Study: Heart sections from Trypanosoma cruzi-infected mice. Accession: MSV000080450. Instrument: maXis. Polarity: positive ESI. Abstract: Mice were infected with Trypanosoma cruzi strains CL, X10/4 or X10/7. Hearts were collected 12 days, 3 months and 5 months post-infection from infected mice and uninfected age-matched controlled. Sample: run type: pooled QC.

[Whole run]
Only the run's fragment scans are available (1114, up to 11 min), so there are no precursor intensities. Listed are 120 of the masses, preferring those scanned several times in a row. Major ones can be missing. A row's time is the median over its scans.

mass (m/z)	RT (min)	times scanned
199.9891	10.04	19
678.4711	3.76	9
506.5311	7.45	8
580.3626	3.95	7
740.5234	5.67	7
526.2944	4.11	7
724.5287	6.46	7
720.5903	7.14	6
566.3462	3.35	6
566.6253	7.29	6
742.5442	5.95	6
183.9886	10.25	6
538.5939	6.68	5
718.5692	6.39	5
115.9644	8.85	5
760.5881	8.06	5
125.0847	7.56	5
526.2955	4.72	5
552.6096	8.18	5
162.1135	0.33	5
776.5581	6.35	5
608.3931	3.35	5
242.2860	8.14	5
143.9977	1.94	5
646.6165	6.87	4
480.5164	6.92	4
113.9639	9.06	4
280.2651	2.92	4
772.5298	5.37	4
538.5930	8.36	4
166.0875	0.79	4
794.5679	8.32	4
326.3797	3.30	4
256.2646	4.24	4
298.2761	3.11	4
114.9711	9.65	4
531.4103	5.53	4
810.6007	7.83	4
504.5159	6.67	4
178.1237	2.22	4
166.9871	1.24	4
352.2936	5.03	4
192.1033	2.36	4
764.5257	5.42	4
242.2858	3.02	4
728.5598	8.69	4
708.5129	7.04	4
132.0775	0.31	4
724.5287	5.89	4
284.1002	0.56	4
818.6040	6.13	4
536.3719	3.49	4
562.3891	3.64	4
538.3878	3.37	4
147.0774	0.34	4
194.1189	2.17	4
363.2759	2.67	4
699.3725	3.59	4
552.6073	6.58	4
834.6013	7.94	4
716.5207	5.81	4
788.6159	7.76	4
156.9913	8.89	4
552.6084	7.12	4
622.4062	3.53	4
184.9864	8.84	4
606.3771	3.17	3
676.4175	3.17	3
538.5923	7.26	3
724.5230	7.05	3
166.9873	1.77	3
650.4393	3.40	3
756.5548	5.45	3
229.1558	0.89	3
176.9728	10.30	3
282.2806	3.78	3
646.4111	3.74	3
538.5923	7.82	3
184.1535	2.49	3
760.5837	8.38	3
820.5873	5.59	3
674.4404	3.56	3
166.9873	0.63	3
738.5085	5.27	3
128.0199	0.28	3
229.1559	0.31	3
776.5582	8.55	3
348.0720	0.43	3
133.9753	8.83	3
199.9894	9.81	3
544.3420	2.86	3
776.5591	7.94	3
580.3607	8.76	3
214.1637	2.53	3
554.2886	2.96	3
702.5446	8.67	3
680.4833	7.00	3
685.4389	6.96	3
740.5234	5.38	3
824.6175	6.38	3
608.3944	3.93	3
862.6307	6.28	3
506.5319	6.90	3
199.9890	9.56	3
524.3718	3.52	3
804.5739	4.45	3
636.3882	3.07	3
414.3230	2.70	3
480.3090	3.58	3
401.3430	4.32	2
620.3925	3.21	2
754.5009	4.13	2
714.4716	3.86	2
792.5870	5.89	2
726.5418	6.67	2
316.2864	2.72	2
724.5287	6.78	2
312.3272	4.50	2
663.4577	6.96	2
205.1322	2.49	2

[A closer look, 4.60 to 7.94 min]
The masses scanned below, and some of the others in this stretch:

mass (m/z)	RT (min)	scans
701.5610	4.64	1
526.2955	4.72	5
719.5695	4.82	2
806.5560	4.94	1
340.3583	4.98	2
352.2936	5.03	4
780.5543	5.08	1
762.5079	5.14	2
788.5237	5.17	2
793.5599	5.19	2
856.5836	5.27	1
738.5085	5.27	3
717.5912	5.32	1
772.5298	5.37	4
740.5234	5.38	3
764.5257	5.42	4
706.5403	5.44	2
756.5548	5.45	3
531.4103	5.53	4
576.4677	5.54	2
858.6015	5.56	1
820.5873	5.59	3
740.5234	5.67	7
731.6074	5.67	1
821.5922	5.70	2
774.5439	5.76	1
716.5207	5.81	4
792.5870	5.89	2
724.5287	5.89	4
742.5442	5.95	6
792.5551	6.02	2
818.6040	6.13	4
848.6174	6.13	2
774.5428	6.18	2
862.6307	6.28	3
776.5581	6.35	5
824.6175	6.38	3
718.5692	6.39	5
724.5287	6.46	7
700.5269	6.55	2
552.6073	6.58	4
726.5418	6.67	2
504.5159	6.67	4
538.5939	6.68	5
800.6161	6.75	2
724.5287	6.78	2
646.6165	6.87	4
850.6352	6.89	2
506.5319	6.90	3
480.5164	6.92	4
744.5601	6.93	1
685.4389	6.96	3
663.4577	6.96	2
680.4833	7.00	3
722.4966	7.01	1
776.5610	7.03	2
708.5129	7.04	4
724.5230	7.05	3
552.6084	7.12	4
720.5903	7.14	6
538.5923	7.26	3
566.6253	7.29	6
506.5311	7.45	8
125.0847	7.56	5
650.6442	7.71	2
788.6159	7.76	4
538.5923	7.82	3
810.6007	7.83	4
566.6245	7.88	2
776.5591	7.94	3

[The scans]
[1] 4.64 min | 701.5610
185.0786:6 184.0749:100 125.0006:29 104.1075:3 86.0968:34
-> Lipid: SM 34:2;O2 (C39H77N2O6P, [M+H]+). Only the total of carbons and double bonds is known.
Peak formulas, by exact mass: 86.0968 C5H12N+

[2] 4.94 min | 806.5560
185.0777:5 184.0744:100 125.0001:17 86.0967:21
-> The ion is C42H81NO11P+. Class: Glycerophospholipids.
Peak formulas, by exact mass: 86.0967 C5H12N+

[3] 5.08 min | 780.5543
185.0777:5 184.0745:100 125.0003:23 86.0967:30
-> phosphatidylcholine; PC 36:5; C44H78NO8P; [M+H]+. Sum composition; the individual chains are not resolved.
Peak formulas, by exact mass: 86.0967 C5H12N+

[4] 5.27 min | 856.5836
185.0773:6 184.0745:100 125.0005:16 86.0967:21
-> Level 3: PC 42:9 | C50H82NO8P | [M+H]+. Only the total of carbons and double bonds is known.
Peak formulas, by exact mass: 86.0967 C5H12N+

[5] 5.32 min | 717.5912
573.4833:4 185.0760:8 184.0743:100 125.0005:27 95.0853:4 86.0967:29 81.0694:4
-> SM 35:1;O2, C40H81N2O6P, [M+H]+; sphingomyelin by its class-specific fragments.
Peak formulas, by exact mass: 86.0967 C5H12N+ | 95.0853 C7H11+

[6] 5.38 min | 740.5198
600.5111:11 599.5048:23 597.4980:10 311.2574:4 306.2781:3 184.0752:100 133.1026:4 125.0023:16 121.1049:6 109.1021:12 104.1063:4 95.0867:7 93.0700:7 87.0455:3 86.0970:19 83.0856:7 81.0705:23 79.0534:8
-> The ion is C41H75NO8P+. Class: Glycerophospholipids.
Peak formulas, by exact mass: 79.0534 C6H7+ | 81.0705 C6H9+ | 83.0856 C6H11+ | 86.0970 C5H12N+ | 93.0700 C7H9+ | 95.0867 C7H11+ | 109.1021 C8H13+ | 133.1026 C10H13+ | 599.5048 C39H67O4+

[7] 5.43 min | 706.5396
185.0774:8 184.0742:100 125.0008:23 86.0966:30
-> [M+H]+ of PC 30:0, C38H76NO8P (rule-based lipid annotation). Only the total of carbons and double bonds is known.
Peak formulas, by exact mass: 86.0966 C5H12N+

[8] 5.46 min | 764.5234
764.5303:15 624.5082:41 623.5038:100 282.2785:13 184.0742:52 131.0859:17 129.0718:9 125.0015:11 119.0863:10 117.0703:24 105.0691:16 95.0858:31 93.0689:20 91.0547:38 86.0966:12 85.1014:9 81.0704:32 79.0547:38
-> The ion is C43H75NO8P+.
Peak formulas, by exact mass: 79.0547 C6H7+ | 81.0704 C6H9+ | 85.1014 C6H13+ | 86.0966 C5H12N+ | 91.0547 C7H7+ | 93.0689 C7H9+ | 95.0858 C7H11+ | 105.0691 C8H9+ | 117.0703 C9H9+ | 119.0863 C9H11+ | 129.0718 C10H9+ | 131.0859 C10H11+ | 282.2785 C18H36NO+ | 623.5038 C41H67O4+ | 764.5303 C43H75NO8P+ (precursor)

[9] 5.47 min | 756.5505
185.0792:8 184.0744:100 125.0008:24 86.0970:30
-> phosphatidylcholine; PC 34:3; C42H78NO8P; [M+H]+. Sum composition; the individual chains are not resolved.
Peak formulas, by exact mass: 86.0970 C5H12N+

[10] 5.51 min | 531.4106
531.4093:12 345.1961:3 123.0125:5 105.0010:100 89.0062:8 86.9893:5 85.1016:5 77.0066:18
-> Likely formula C30H58O5S ([M+H]+, ion C30H59O5S+). Class: Carboxylic acids and derivatives.
Peak formulas, by exact mass: 77.0066 C2H5OS+ | 85.1016 C6H13+ | 86.9893 C3H3OS+ | 89.0062 C3H5OS+ | 105.0010 C3H5O2S+ | 123.0125 C3H7O3S+ | 531.4093 C30H59O5S+ (precursor)

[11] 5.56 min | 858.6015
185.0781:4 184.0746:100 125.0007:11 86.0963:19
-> Lipid: PC 42:8 (C50H84NO8P, [M+H]+).
Peak formulas, by exact mass: 86.0963 C5H12N+

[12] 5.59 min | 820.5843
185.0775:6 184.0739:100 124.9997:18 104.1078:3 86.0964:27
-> The ion is C47H83NO8P+. Class: Glycerophospholipids.
Peak formulas, by exact mass: 86.0964 C5H12N+

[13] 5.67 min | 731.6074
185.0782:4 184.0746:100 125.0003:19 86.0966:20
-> sphingomyelin; SM 36:1;O2; C41H83N2O6P; [M+H]+.
Peak formulas, by exact mass: 86.0966 C5H12N+

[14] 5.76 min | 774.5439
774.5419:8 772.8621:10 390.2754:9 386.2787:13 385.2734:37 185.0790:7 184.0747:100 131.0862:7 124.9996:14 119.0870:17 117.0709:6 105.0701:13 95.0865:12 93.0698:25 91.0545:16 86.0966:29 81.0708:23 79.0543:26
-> The ion is C45H77NO7P+. Class: Glycerophospholipids.
Peak formulas, by exact mass: 79.0543 C6H7+ | 81.0708 C6H9+ | 86.0966 C5H12N+ | 91.0545 C7H7+ | 93.0698 C7H9+ | 95.0865 C7H11+ | 105.0701 C8H9+ | 117.0709 C9H9+ | 119.0870 C9H11+ | 131.0862 C10H11+ | 774.5419 C45H77NO7P+ (precursor)

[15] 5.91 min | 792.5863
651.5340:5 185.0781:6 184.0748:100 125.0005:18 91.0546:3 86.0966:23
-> Probably PC O-38:6, C46H82NO7P, as [M+H]+.
Peak formulas, by exact mass: 86.0966 C5H12N+

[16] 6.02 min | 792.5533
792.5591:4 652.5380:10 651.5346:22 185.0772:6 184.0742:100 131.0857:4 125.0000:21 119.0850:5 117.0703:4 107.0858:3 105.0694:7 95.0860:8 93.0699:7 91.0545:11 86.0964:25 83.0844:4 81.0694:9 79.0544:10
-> Ion formula probably C45H79NO8P+. Class: Glycerophospholipids. This scan alone may not settle the call.
Peak formulas, by exact mass: 79.0544 C6H7+ | 81.0694 C6H9+ | 83.0844 C6H11+ | 86.0964 C5H12N+ | 91.0545 C7H7+ | 93.0699 C7H9+ | 95.0860 C7H11+ | 105.0694 C8H9+ | 119.0850 C9H11+ | 131.0857 C10H11+ | 792.5591 C45H79NO8P+ (precursor)

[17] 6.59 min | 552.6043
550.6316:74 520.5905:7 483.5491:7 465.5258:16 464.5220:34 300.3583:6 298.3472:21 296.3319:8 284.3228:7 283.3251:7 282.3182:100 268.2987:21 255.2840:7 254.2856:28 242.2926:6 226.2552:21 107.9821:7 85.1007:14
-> Ion formula probably C37H78NO+. This scan alone may not settle the call.
Peak formulas, by exact mass: 85.1007 C6H13+ | 226.2552 C15H32N+ | 254.2856 C17H36N+ | 268.2987 C18H38N+ | 282.3182 C19H40N+ | 296.3319 C20H42N+ | 298.3472 C20H44N+ | 464.5220 C32H66N+

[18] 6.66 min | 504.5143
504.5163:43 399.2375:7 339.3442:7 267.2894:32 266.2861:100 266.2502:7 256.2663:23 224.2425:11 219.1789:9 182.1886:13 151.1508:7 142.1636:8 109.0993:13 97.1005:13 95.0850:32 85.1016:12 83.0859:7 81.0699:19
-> [M+H]+ of C34H65NO; a weak lead is N-[(9Z,12Z)-octadeca-9,12-dienyl]hexadecanamide, CCCCCC=CCC=CCCCCCCCCNC(=O)CCCCCCCCCCCCCCC or something close to it.
Peak formulas, by exact mass: 81.0699 C6H9+ | 83.0859 C6H11+ | 85.1016 C6H13+ | 95.0850 C7H11+ | 97.1005 C7H13+ | 182.1886 C12H24N+ | 256.2663 C16H34NO+ | 266.2502 C17H32NO+ | 266.2861 C18H36N+ | 504.5163 C34H66NO+ (precursor)

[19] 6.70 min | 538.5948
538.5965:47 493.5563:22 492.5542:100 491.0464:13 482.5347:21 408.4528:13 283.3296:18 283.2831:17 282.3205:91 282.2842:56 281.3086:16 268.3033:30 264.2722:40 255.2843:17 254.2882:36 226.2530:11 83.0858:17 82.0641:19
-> Losses from the precursor: C2H6O to 492.5542, C4H8 to 482.5347. Small ions: 83.0858 C6H11+.

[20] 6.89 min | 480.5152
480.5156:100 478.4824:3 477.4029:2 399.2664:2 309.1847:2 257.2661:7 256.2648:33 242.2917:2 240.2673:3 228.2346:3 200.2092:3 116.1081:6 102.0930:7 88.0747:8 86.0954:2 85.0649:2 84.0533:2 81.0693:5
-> Likely formula C32H65NO ([M+H]+, ion C32H66NO+). Class: Fatty Acyls.
Possible structures for C32H65NO [M+H]+ (probability): N-hexadecylhexadecanamide, CCCCCCCCCCCCCCCCNC(=O)CCCCCCCCCCCCCCC, p=38% | N-octadecyltetradecanamide, CCCCCCCCCCCCCCCCCCNC(=O)CCCCCCCCCCCCC, p=8% | something else, p=54%
Peak formulas, by exact mass: 81.0693 C6H9+ | 85.0649 C5H9O+ | 86.0954 C5H12N+ | 88.0747 C4H10NO+ | 102.0930 C5H12NO+ | 116.1081 C6H14NO+ | 228.2346 C14H30NO+ | 240.2673 C16H34N+ | 256.2648 C16H34NO+

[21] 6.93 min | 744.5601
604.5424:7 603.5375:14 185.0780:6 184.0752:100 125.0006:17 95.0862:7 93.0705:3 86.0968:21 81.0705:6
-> Losses from the precursor: C2H8NO4P to 603.5375. Small ions: 86.0968 C5H12N+.

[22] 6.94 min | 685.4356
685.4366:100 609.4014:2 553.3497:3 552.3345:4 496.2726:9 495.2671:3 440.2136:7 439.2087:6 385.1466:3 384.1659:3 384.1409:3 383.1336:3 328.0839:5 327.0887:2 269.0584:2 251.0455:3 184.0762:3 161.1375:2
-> [M+Na]+ of C42H63O4P, probably Tris(2,4-di-tert-butylphenyl)phosphate, CC(C)(C)c1ccc(OP(=O)(Oc2ccc(C(C)(C)C)cc2C(C)(C)C)Oc2ccc(C(C)(C)C)cc2C(C)(C)C)c(C(C)(C)C)c1. Class: Organic phosphoric acids and derivatives. Another ion of the same compound would help confirm this.
Peak formulas, by exact mass: 439.2087 C26H32O4P+ | 685.4366 C42H63NaO4P+ (precursor)

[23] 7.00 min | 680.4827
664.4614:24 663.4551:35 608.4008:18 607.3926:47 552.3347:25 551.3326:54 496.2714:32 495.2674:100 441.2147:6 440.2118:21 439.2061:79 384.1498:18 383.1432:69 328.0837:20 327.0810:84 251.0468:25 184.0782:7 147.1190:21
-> Elutes with scan 22, and the two masses fit one molecule, C42H63O4P, as [M+Na]+ there and [M+NH4]+ here. [M+NH4]+ of C42H63O4P, probably Tris(2,4-di-tert-butylphenyl)phosphate, CC(C)(C)c1ccc(OP(=O)(Oc2ccc(C(C)(C)C)cc2C(C)(C)C)Oc2ccc(C(C)(C)C)cc2C(C)(C)C)c(C(C)(C)C)c1. Class: Organic phosphoric acids and derivatives.
Possible structures for C42H63O4P [M+NH4]+ (probability): Tris(2,4-di-tert-butylphenyl)phosphate, CC(C)(C)c1ccc(OP(=O)(Oc2ccc(C(C)(C)C)cc2C(C)(C)C)Oc2ccc(C(C)(C)C)cc2C(C)(C)C)c(C(C)(C)C)c1, p=71% | something else, p=29%
Peak formulas, by exact mass: 147.1190 C11H15+ | 383.1432 C22H24O4P+ | 439.2061 C26H32O4P+ | 495.2674 C30H40O4P+ | 551.3326 C34H48O4P+ | 607.3926 C38H56O4P+ | 663.4551 C42H64O4P+

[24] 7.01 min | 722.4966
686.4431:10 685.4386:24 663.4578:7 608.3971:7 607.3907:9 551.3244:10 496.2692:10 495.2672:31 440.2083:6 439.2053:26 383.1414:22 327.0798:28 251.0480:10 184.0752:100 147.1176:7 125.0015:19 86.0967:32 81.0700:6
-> Probably PC 29:1;O2, C37H72NO10P, as [M+H]+.
Peak formulas, by exact mass: 81.0700 C6H9+ | 86.0967 C5H12N+ | 147.1176 C11H15+ | 439.2053 C19H36O9P+ | 495.2672 C23H44O9P+ | 608.3971 C30H59NO9P+ | 663.4578 C35H68O9P+

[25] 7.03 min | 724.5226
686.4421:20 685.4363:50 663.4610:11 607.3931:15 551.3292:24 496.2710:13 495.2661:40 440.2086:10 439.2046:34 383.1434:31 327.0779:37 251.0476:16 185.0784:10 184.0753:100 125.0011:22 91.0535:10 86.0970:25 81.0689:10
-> Ion formula probably C41H75NO7P+.

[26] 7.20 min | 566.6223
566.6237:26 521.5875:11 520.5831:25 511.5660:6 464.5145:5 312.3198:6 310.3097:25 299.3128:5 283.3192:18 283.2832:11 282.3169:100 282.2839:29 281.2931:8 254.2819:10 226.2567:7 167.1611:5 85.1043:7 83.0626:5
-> Ion formula probably C38H80NO+.
Peak formulas, by exact mass: 254.2819 C17H36N+ | 282.3169 C19H40N+ | 464.5145 C32H66N+ | 520.5831 C36H74N+ | 566.6237 C38H80NO+ (precursor)

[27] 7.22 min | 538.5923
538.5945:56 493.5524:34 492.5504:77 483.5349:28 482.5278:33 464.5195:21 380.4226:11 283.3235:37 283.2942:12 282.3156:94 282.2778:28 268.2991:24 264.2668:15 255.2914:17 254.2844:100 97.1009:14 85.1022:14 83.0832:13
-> Ion formula probably C36H76NO+. This scan alone may not settle the call.
Peak formulas, by exact mass: 85.1022 C6H13+ | 97.1009 C7H13+ | 254.2844 C17H36N+ | 268.2991 C18H38N+ | 282.3156 C19H40N+ | 380.4226 C26H54N+ | 464.5195 C32H66N+ | 482.5278 C32H68NO+ | 492.5504 C34H70N+ | 538.5945 C36H76NO+ (precursor)

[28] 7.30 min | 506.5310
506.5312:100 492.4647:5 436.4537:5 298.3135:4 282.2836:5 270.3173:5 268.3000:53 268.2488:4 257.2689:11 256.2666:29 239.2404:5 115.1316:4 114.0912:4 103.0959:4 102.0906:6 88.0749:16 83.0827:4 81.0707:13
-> Likely formula C34H67NO ([M+H]+, ion C34H68NO+).
Possible structures for C34H67NO [M+H]+ (probability): N-[(Z)-octadec-9-enyl]hexadecanamide, CCCCCCCCC=CCCCCCCCCNC(=O)CCCCCCCCCCCCCCC, p=43% | something else, p=57%
Peak formulas, by exact mass: 81.0707 C6H9+ | 88.0749 C4H10NO+ | 102.0906 C5H12NO+ | 114.0912 C6H12NO+ | 256.2666 C16H34NO+ | 268.3000 C18H38N+ | 270.3173 C18H40N+ | 298.3135 C19H40NO+ | 436.4537 C29H58NO+ | 506.5312 C34H68NO+ (precursor)

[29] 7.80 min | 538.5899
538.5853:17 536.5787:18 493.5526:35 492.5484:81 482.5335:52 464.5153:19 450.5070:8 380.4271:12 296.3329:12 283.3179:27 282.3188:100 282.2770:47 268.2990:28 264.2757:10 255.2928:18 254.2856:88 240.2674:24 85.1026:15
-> Candidate ion formulas, none certain: C36H76NO+ 0.59. The first would be C36H75NO as [M+H]+. If C36H76NO+: peaks explained: 492.5484 C34H70N+, 482.5335 C32H68NO+, 464.5153 C32H66N+, 450.5070 C31H64N+, 380.4271 C26H54N+, 296.3329 C20H42N+, 282.3188 C19H40N+, 268.2990 C18H38N+, 254.2856 C17H36N+, 240.2674 C16H34N+, 85.1026 C6H13+. Losses from the precursor: C2H6O to 492.5484.

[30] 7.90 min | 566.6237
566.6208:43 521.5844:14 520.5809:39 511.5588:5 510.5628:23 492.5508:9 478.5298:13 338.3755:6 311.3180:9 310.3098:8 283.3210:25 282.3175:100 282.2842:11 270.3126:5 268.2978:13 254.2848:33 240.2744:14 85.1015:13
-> Ion formula probably C38H80NO+.
Peak formulas, by exact mass: 85.1015 C6H13+ | 254.2848 C17H36N+ | 268.2978 C18H38N+ | 282.3175 C19H40N+ | 338.3755 C23H48N+ | 492.5508 C34H70N+ | 510.5628 C34H72NO+ | 520.5809 C36H74N+ | 566.6208 C38H80NO+ (precursor)

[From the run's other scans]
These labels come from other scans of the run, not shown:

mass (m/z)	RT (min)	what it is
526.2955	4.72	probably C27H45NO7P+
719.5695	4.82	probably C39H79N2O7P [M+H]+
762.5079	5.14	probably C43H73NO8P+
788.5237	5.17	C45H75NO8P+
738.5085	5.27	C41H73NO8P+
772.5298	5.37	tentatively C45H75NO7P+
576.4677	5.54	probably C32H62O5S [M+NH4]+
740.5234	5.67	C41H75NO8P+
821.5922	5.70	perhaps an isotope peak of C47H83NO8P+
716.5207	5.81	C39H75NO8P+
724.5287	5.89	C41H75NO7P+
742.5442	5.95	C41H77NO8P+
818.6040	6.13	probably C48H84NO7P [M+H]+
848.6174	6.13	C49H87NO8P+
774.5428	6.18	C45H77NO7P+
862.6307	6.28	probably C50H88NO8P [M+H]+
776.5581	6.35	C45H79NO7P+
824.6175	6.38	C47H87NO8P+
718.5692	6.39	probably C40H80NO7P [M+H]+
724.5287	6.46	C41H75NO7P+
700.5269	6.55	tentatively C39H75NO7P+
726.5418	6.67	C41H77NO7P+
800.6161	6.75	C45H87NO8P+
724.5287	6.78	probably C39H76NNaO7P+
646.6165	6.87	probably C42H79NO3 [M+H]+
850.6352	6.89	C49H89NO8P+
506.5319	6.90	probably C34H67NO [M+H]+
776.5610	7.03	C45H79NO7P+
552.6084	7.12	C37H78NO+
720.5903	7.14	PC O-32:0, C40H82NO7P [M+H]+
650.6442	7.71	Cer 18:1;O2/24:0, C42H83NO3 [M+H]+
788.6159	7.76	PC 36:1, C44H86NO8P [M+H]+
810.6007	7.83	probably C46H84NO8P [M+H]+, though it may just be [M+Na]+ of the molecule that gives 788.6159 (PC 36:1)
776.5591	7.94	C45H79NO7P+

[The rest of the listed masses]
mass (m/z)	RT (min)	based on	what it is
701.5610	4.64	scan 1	SM 34:2;O2, C39H77N2O6P [M+H]+
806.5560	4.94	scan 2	C42H81NO11P+
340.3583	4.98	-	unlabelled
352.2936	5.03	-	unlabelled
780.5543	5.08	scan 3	PC 36:5, C44H78NO8P [M+H]+
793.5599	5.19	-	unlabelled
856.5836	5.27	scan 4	PC 42:9, C50H82NO8P [M+H]+
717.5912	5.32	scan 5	SM 35:1;O2, C40H81N2O6P [M+H]+
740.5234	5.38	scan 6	C41H75NO8P+
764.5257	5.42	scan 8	C43H75NO8P+
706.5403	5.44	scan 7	PC 30:0, C38H76NO8P [M+H]+
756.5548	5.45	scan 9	PC 34:3, C42H78NO8P [M+H]+
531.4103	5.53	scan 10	probably C30H58O5S [M+H]+
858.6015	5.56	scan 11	PC 42:8, C50H84NO8P [M+H]+
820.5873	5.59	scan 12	C47H83NO8P+
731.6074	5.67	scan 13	SM 36:1;O2, C41H83N2O6P [M+H]+
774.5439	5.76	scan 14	C45H77NO7P+
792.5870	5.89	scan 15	likely PC O-38:6, C46H82NO7P [M+H]+
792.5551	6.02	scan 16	tentatively C45H79NO8P+
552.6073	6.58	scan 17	tentatively C37H78NO+
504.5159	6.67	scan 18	tentatively N-[(9Z,12Z)-octadeca-9,12-dienyl]hexadecanamide or an isomer, C34H65NO [M+H]+
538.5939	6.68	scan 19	unlabelled
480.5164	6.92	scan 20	probably C32H65NO [M+H]+
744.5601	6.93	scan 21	unlabelled
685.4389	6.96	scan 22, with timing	probably [M+Na]+ of the molecule that gives 680.4833 (likely Tris(2,4-di-tert-butylphenyl)phosphate), usually a lab contaminant
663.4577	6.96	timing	probably [M+H]+ of the molecule that gives 680.4833 (likely Tris(2,4-di-tert-butylphenyl)phosphate), usually a lab contaminant
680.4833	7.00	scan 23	likely Tris(2,4-di-tert-butylphenyl)phosphate, C42H63O4P [M+NH4]+, usually a lab contaminant
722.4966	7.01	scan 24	likely PC 29:1;O2, C37H72NO10P [M+H]+
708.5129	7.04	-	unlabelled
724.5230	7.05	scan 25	tentatively C41H75NO7P+
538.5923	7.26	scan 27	tentatively C36H76NO+
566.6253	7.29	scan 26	tentatively C38H80NO+
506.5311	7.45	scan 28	probably C34H67NO [M+H]+
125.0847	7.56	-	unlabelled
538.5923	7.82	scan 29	unlabelled
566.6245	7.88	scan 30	tentatively C38H80NO+

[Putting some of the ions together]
- At 7.00 min, 3 masses probably come from one molecule, likely Tris(2,4-di-tert-butylphenyl)phosphate (C42H63O4P), usually a lab contaminant: 680.4833 [M+NH4]+, 663.4577 [M+H]+ and 685.4389 [M+Na]+.